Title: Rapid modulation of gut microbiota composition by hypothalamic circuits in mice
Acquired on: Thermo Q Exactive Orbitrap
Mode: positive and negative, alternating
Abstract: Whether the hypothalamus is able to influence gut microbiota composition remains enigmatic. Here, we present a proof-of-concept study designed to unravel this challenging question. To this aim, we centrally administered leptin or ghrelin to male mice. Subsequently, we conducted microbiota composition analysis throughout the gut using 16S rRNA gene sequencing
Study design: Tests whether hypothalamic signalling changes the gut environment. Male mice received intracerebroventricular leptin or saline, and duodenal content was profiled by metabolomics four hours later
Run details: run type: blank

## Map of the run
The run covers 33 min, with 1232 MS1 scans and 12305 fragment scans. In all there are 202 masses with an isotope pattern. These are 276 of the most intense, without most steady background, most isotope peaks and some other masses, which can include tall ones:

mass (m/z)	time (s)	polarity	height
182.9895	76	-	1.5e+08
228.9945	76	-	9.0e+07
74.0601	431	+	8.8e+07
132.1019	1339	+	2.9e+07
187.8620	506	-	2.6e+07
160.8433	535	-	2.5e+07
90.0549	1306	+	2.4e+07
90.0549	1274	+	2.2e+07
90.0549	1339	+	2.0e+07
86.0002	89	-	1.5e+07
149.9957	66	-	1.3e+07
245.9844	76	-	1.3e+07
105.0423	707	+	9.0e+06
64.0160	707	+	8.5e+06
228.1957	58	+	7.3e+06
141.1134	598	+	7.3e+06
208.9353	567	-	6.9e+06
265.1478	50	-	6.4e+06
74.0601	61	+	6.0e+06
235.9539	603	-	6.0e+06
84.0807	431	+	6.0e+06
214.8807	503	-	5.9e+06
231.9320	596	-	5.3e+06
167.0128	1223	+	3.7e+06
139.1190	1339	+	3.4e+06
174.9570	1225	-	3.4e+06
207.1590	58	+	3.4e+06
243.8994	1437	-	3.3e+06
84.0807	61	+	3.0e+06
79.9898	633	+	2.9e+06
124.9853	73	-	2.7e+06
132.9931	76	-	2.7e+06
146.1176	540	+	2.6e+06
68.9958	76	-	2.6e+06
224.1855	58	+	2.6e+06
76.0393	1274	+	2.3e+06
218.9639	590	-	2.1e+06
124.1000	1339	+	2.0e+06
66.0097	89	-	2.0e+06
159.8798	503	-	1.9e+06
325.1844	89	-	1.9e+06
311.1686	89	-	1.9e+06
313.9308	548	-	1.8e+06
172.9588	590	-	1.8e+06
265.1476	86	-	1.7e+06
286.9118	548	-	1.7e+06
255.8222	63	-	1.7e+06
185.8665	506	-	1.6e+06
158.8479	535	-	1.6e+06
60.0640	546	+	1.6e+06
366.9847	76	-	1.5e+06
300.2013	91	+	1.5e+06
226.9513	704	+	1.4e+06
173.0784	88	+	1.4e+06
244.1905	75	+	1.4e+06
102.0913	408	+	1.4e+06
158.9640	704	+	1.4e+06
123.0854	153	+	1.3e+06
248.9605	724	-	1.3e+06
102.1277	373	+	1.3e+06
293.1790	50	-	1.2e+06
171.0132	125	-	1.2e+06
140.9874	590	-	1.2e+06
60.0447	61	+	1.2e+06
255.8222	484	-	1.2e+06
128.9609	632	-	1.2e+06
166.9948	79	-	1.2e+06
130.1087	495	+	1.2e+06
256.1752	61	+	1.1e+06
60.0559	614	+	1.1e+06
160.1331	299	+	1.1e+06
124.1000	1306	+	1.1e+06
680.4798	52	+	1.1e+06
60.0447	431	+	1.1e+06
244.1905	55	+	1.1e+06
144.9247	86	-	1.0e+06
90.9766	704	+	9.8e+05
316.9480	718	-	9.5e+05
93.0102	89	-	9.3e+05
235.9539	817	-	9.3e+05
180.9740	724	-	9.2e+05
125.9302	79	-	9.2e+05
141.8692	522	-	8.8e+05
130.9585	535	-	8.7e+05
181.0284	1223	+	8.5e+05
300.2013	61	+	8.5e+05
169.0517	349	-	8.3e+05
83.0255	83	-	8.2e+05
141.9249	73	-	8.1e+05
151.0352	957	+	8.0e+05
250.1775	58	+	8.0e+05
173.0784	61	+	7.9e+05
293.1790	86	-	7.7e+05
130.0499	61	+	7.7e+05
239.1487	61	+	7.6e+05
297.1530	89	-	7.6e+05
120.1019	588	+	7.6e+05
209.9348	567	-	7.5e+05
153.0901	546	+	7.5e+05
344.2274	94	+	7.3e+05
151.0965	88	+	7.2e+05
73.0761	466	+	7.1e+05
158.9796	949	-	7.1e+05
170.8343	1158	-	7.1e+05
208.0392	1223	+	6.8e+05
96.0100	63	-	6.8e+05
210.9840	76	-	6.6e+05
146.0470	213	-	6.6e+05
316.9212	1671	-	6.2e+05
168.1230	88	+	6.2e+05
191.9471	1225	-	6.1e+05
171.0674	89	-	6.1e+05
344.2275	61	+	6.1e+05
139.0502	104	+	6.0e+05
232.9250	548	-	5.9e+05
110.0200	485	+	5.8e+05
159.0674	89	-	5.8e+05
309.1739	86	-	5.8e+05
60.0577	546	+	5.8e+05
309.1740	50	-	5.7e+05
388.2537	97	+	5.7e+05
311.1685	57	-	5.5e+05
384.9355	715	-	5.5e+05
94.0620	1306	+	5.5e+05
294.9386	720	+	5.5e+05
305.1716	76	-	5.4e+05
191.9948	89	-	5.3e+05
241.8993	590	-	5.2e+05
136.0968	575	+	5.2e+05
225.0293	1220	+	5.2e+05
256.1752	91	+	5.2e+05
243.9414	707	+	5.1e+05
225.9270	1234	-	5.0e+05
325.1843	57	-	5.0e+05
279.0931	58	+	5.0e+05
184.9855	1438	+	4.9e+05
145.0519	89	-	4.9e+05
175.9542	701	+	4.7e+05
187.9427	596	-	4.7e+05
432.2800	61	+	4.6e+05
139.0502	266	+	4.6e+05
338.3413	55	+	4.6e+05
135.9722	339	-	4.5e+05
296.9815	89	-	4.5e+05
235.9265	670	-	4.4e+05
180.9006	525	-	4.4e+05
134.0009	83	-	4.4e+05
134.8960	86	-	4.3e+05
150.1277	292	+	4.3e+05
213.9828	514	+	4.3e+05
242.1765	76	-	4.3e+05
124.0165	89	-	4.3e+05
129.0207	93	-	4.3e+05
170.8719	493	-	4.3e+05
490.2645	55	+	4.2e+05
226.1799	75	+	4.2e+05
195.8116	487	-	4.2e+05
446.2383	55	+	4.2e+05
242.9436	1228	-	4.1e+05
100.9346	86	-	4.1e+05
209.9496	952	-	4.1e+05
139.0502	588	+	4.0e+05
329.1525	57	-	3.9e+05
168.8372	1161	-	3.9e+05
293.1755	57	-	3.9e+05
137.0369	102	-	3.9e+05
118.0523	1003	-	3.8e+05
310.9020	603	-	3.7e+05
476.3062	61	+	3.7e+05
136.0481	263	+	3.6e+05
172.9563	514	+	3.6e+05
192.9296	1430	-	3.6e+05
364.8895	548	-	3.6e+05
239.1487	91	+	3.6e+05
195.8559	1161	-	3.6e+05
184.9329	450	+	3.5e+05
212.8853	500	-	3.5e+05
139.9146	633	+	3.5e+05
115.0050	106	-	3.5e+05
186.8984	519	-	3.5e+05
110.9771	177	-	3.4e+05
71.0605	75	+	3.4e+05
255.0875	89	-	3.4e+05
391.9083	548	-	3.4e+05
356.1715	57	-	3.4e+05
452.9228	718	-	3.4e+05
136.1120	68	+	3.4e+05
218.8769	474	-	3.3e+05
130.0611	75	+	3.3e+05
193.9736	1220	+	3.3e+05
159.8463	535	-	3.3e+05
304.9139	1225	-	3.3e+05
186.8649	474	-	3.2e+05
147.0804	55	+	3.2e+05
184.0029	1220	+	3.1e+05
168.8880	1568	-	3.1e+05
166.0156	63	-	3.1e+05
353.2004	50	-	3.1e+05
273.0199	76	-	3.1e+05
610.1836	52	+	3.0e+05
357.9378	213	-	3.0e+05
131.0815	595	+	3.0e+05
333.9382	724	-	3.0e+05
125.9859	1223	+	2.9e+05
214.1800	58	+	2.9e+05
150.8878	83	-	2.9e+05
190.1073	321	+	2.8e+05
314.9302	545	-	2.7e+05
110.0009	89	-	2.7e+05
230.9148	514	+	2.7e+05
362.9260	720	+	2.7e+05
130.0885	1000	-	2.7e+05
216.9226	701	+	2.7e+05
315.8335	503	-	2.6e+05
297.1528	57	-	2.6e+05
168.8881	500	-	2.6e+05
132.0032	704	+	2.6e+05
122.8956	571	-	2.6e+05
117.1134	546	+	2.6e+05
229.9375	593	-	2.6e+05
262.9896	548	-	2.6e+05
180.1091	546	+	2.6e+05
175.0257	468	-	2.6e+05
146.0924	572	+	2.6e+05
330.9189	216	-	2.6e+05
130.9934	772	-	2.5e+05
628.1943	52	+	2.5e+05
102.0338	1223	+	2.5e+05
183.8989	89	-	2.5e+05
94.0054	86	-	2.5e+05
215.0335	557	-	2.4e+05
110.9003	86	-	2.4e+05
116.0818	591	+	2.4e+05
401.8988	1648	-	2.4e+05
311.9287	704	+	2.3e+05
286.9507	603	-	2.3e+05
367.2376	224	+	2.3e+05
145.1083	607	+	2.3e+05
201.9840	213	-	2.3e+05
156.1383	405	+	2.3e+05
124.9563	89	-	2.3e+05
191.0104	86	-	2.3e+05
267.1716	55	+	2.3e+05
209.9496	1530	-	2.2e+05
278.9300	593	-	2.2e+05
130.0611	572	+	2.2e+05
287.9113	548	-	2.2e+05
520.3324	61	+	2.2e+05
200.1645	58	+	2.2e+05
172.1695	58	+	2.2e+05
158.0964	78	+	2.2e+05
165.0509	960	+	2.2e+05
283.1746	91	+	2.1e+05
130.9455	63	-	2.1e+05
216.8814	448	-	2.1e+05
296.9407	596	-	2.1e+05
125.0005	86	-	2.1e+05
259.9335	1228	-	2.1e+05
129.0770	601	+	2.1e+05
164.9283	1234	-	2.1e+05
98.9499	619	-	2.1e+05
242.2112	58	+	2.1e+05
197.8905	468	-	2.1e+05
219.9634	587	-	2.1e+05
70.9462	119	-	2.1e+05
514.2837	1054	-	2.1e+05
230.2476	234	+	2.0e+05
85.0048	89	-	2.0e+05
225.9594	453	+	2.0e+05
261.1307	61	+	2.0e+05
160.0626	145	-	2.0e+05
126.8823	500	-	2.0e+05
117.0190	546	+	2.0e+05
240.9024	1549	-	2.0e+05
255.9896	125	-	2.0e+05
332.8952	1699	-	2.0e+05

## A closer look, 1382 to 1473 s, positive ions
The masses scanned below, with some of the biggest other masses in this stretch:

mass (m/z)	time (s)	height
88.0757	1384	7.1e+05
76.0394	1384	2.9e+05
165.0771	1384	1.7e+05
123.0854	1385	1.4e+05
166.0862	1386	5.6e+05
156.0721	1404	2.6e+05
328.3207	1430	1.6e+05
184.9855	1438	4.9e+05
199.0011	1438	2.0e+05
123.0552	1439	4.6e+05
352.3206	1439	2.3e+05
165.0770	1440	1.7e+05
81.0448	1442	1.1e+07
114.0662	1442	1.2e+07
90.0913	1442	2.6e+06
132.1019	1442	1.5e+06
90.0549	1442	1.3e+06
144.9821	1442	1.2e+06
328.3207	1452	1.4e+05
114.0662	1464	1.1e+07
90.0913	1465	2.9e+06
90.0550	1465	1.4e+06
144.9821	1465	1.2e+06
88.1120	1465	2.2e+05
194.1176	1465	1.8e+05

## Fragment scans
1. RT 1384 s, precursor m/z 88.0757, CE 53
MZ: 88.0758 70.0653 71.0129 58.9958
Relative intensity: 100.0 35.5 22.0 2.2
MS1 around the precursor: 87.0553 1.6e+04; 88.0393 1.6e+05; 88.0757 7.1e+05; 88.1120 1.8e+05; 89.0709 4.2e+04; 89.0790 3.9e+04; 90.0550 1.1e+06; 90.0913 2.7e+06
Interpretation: Ion C4H10NO+, likely [M+H]+ of C4H9NO; structure open.
Possible structures for C4H9NO [M+H]+ (probability):
- 0.25 2-(1-Aziridinyl)ethanol, OCCN1CC1
- 0.05 2-aminobut-3-en-2-ol, C=CC(C)(N)O
- 0.04 3-aminobut-3-en-2-ol, C=C(N)C(C)O
- 0.66 something else
Assigned peaks:
- m/z 70.0653 C4H8N+
- m/z 88.0758 C4H10NO+ precursor

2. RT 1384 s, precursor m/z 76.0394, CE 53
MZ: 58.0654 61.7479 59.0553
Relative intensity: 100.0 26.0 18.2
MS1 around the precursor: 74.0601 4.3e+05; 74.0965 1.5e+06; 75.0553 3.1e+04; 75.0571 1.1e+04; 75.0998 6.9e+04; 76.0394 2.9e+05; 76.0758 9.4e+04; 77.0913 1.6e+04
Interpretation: Composition C2H6NO2+; not identified further. This scan alone may not settle the call. Some main peaks are unassigned, so the spectrum may be mixed.

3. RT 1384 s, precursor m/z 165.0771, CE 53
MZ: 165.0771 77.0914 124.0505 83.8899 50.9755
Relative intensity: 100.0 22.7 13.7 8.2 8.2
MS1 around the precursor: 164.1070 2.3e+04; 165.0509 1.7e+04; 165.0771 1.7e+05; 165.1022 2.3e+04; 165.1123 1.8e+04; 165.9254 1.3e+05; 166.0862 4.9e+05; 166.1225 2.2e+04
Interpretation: Composition C7H9N4O+; not identified further. This scan alone may not settle the call.

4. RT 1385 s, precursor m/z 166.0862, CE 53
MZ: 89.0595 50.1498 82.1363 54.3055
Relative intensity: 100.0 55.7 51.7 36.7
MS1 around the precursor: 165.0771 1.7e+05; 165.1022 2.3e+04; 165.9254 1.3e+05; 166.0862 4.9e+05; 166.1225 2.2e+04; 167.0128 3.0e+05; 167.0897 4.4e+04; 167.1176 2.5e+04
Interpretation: Composition C9H12NO2+; not identified further. This scan alone may not settle the call. Some main peaks are unassigned, so the spectrum may be mixed.

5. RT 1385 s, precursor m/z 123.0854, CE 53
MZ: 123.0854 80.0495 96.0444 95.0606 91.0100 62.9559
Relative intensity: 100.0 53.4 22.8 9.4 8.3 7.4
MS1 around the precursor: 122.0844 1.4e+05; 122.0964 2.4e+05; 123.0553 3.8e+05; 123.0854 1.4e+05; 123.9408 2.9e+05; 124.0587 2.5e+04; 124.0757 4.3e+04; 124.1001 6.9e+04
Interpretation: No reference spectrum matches. No confident formula. The spectrum may be mixed.

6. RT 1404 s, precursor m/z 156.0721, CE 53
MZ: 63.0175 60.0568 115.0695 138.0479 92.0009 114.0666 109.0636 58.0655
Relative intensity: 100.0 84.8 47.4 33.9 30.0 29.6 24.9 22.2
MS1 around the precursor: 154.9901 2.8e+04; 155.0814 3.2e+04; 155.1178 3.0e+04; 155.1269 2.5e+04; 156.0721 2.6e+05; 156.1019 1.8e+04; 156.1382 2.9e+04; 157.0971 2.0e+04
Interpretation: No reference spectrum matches. No confident formula.

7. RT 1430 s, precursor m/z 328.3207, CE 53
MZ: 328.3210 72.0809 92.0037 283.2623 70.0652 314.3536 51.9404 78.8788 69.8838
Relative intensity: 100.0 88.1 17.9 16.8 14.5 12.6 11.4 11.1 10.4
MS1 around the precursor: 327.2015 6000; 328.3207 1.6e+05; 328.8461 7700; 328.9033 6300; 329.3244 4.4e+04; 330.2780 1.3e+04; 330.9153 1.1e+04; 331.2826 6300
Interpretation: Ion C20H42NO2+, likely [M+H]+ of C20H41NO2; structure open. This scan alone may not settle the call.
Possible structures for C20H41NO2 [M+H]+ (probability):
- 0.17 1-(dimethylamino)ethyl hexadecanoate, CCCCCCCCCCCCCCCC(=O)OC(C)N(C)C
- 0.13 2-(dimethylamino)ethyl hexadecanoate, CCCCCCCCCCCCCCCC(=O)OCCN(C)C
- 0.70 something else
Assigned peaks:
- m/z 70.0652 C4H8N+
- m/z 72.0809 C4H10N+
- m/z 328.3210 C20H42NO2+ precursor

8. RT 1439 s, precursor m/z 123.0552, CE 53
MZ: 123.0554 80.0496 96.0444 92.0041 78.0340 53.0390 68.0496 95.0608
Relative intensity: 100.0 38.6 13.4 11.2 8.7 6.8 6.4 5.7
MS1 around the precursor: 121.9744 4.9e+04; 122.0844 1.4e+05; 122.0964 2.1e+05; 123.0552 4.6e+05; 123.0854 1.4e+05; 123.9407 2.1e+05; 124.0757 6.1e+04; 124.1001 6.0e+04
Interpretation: [M+H]+ of Nicotinamide (C6H6N2O); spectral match. NC(=O)c1cccnc1.
Assigned peaks:
- m/z 53.0390 C4H5+
- m/z 68.0496 C4H6N+
- m/z 78.0340 C5H4N+
- m/z 80.0496 C5H6N+
- m/z 96.0444 C5H6NO+
- m/z 123.0554 C6H7N2O+ precursor

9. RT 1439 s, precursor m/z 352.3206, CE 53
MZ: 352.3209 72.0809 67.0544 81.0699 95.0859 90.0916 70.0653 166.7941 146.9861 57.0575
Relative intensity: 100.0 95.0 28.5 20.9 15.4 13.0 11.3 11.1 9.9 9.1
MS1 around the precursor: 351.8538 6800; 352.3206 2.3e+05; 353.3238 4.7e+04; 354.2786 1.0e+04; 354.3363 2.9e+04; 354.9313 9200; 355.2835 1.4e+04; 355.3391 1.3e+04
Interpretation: [M+H]+ of C22H41NO2; a weak lead is 2-(dimethylamino)ethyl (9Z,12Z)-octadeca-9,12-dienoate, CCCCCC=CCC=CCCCCCCCC(=O)OCCN(C)C or something close to it.
Assigned peaks:
- m/z 67.0544 C5H7+
- m/z 70.0653 C4H8N+
- m/z 72.0809 C4H10N+
- m/z 81.0699 C6H9+
- m/z 90.0916 C4H12NO+
- m/z 95.0859 C7H11+
- m/z 352.3209 C22H42NO2+ precursor

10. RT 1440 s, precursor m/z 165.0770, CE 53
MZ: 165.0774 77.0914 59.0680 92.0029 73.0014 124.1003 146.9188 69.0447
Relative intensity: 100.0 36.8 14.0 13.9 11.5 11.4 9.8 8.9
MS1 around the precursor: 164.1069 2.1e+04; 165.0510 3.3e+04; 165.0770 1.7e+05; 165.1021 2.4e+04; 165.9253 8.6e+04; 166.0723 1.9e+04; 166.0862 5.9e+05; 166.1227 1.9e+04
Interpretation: Ion formula probably C7H9N4O+. This scan alone may not settle the call.

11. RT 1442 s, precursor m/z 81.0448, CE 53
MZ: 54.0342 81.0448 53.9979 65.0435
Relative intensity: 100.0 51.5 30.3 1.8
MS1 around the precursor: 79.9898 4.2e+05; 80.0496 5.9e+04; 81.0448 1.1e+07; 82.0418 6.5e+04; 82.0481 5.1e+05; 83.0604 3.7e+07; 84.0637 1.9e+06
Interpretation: Ion formula probably C4H5N2+.
Possible structures for C4H4N2 [M+H]+ (probability):
- 0.25 Pyrimidine, c1cncnc1
- 0.10 Pyrazine, c1cnccn1
- 0.04 Pyridazine, c1ccnnc1
- 0.61 something else
Assigned peaks:
- m/z 54.0342 C3H4N+
- m/z 81.0448 C4H5N2+ precursor

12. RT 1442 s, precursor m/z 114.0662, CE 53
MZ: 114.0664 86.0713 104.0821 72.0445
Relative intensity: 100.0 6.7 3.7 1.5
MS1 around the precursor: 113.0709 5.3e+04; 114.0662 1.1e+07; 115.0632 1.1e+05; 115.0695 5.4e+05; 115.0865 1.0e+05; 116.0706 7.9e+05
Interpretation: [M+H]+ of C4H7N3O, probably Creatinine, CN1CC(=O)NC1=N.
Possible structures (probability):
- 0.71 Creatinine, CN1CC(=O)NC1=N as [M+H]+
- 0.05 Creatine, CN(CC(=O)O)C(=N)N as [M+H-H2O]+
- 0.24 something else
Assigned peaks:
- m/z 72.0445 C3H6NO+
- m/z 86.0713 C3H8N3+
- m/z 114.0664 C4H8N3O+ precursor

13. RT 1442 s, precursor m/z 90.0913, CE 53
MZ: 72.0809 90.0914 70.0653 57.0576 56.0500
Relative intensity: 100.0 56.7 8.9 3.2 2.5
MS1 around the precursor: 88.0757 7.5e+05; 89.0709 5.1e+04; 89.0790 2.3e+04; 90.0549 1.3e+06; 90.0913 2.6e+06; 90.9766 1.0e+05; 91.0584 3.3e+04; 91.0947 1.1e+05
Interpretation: [M+H]+ of C4H11NO, probably Dimethylethanolamine, CN(C)CCO. Likely class: Organonitrogen compounds.
Possible structures for C4H11NO [M+H]+ (probability):
- 0.77 Dimethylethanolamine, CN(C)CCO
- 0.23 something else
Assigned peaks:
- m/z 72.0809 C4H10N+
- m/z 90.0914 C4H12NO+ precursor

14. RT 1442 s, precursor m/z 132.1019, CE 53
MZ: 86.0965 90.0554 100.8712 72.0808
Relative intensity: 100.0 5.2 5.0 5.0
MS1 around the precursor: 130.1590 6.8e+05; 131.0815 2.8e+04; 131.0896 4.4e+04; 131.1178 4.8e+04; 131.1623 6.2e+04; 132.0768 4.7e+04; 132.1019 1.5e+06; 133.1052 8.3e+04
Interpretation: Ion C6H14NO2+, likely [M+H]+ of C6H13NO2; structure open. Likely class: Carboxylic acids and derivatives.
Possible structures for C6H13NO2 [M+H]+ (probability):
- 0.26 Isoleucine, CCC(C)C(N)C(=O)O
- 0.03 Leucine, CC(C)CC(N)C(=O)O
- 0.71 something else
Assigned peaks:
- m/z 72.0808 C4H10N+
- m/z 86.0965 C5H12N+
- m/z 90.0554 C3H8NO2+

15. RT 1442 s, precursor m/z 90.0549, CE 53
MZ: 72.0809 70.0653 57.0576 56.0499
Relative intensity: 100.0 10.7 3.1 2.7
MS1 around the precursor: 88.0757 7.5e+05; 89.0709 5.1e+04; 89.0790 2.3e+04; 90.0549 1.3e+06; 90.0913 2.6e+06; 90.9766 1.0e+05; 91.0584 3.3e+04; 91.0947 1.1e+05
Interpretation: Composition C3H8NO2+; not identified further. Some main peaks are unassigned, so the spectrum may be mixed. The spectrum may be mixed.

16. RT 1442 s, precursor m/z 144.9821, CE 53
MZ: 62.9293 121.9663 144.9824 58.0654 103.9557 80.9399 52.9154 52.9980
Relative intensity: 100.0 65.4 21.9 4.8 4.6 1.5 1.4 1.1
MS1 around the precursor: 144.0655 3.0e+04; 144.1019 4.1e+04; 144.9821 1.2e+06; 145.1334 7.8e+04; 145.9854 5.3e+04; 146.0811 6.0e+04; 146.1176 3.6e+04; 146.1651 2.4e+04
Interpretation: Reads as inorganic or metal-containing ion.

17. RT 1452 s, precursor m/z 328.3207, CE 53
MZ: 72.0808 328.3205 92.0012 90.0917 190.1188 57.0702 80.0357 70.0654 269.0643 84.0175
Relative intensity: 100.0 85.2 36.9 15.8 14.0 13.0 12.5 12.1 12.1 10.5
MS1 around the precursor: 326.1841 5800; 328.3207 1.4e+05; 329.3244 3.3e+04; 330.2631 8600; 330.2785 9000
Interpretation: Ion C20H42NO2+, likely [M+H]+ of C20H41NO2; structure open.
Possible structures for C20H41NO2 [M+H]+ (probability):
- 0.12 1-(dimethylamino)ethyl hexadecanoate, CCCCCCCCCCCCCCCC(=O)OC(C)N(C)C
- 0.07 2-(dimethylamino)ethyl hexadecanoate, CCCCCCCCCCCCCCCC(=O)OCCN(C)C
- 0.81 something else
Assigned peaks:
- m/z 57.0702 C4H9+
- m/z 70.0654 C4H8N+
- m/z 72.0808 C4H10N+
- m/z 90.0917 C4H12NO+
- m/z 328.3205 C20H42NO2+ precursor

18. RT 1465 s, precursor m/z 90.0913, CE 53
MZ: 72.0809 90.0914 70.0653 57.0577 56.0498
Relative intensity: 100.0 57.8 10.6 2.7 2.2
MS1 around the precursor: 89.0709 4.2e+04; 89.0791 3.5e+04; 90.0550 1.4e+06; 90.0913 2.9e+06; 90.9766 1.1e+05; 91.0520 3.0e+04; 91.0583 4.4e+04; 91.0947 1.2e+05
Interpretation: [M+H]+ of C4H11NO, probably Dimethylethanolamine, CN(C)CCO. Likely class: Organonitrogen compounds.
Possible structures for C4H11NO [M+H]+ (probability):
- 0.77 Dimethylethanolamine, CN(C)CCO
- 0.23 something else
Assigned peaks:
- m/z 72.0809 C4H10N+
- m/z 90.0914 C4H12NO+ precursor

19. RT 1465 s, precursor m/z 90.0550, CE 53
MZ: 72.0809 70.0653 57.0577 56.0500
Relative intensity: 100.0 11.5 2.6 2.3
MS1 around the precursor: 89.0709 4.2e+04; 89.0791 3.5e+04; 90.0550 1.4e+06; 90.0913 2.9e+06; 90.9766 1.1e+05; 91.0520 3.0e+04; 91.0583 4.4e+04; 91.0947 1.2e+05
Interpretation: Composition C3H8NO2+; not identified further. Some main peaks are unassigned, so the spectrum may be mixed. The spectrum may be mixed.

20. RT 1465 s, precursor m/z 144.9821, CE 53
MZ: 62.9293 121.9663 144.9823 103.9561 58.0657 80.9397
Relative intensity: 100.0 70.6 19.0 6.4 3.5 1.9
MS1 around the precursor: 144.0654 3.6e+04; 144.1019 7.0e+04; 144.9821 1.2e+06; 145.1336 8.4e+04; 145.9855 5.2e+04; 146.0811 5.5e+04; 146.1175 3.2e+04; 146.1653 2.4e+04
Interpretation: Reads as inorganic or metal-containing ion.

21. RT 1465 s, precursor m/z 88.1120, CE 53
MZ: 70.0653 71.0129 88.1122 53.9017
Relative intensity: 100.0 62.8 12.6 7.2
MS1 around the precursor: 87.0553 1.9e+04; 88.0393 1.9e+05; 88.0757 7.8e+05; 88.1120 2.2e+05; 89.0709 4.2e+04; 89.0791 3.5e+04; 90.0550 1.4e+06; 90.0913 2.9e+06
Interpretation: Ion formula probably C5H14N+. The spectrum may be mixed.

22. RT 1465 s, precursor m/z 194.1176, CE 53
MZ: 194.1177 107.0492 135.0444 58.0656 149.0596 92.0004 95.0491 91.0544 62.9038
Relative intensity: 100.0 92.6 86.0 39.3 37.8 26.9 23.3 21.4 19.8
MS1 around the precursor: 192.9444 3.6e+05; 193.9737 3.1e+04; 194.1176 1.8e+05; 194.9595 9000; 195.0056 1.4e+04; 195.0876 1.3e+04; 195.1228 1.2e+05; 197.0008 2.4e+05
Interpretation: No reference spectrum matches. No confident formula. Precursor loses C2H7N to 149.0596, C3H9N to 135.0444.

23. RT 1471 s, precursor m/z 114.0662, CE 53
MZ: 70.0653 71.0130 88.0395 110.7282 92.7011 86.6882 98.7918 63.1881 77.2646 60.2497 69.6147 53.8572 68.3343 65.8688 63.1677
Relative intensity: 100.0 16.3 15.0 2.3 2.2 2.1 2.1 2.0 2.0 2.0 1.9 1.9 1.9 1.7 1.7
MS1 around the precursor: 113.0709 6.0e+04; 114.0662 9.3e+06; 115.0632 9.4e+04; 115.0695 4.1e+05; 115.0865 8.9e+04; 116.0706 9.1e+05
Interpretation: Ion C4H8N3O+, likely [M+H]+ of C4H7N3O; structure open.

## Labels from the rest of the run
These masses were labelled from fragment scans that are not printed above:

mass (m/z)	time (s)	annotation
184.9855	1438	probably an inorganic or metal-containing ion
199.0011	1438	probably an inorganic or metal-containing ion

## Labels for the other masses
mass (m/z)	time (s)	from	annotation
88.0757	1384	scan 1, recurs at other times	probably C4H9NO [M+H]+ (perhaps background, or a peak's tail)
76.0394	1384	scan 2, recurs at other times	probably C2H6NO2+ (the spectrum may be mixed) (perhaps background, or a peak's tail)
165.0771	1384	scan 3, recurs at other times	probably C7H9N4O+ (perhaps background, or a peak's tail)
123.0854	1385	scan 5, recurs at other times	unlabelled (perhaps background, or a peak's tail)
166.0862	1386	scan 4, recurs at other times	probably C9H12NO2+ (the spectrum may be mixed) (perhaps background, or a peak's tail)
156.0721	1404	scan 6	unlabelled
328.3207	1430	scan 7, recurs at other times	probably C20H41NO2 [M+H]+ (perhaps background, or a peak's tail)
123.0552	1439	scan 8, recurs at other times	putatively Nicotinamide, C6H6N2O [M+H]+ (perhaps background, or a peak's tail)
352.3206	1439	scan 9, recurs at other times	tentatively 2-(dimethylamino)ethyl (9Z,12Z)-octadeca-9,12-dienoate or an isomer, C22H41NO2 [M+H]+ (perhaps background, or a peak's tail)
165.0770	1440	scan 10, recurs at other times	tentatively C7H9N4O+ (perhaps background, or a peak's tail)
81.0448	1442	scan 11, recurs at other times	tentatively C4H5N2+ (perhaps background, or a peak's tail)
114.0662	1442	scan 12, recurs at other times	likely Creatinine, C4H7N3O [M+H]+ (perhaps background, or a peak's tail)
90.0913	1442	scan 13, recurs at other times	likely Dimethylethanolamine, C4H11NO [M+H]+ (perhaps background, or a peak's tail)
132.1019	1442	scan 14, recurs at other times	probably C6H13NO2 [M+H]+ (perhaps background, or a peak's tail)
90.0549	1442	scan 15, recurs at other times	probably C3H8NO2+ (the spectrum may be mixed) (perhaps background, or a peak's tail)
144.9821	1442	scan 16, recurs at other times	probably an inorganic or metal-containing ion (perhaps background, or a peak's tail)
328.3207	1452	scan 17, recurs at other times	probably C20H41NO2 [M+H]+ (perhaps background, or a peak's tail)
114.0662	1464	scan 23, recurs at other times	probably C4H7N3O [M+H]+ (perhaps background, or a peak's tail)
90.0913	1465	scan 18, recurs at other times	likely Dimethylethanolamine, C4H11NO [M+H]+ (perhaps background, or a peak's tail)
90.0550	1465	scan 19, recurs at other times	probably C3H8NO2+ (the spectrum may be mixed) (perhaps background, or a peak's tail)
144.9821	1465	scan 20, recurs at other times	probably an inorganic or metal-containing ion (perhaps background, or a peak's tail)
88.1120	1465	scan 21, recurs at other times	tentatively C5H14N+ (the spectrum may be mixed) (perhaps background, or a peak's tail)
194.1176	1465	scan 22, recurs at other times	unlabelled (perhaps background, or a peak's tail)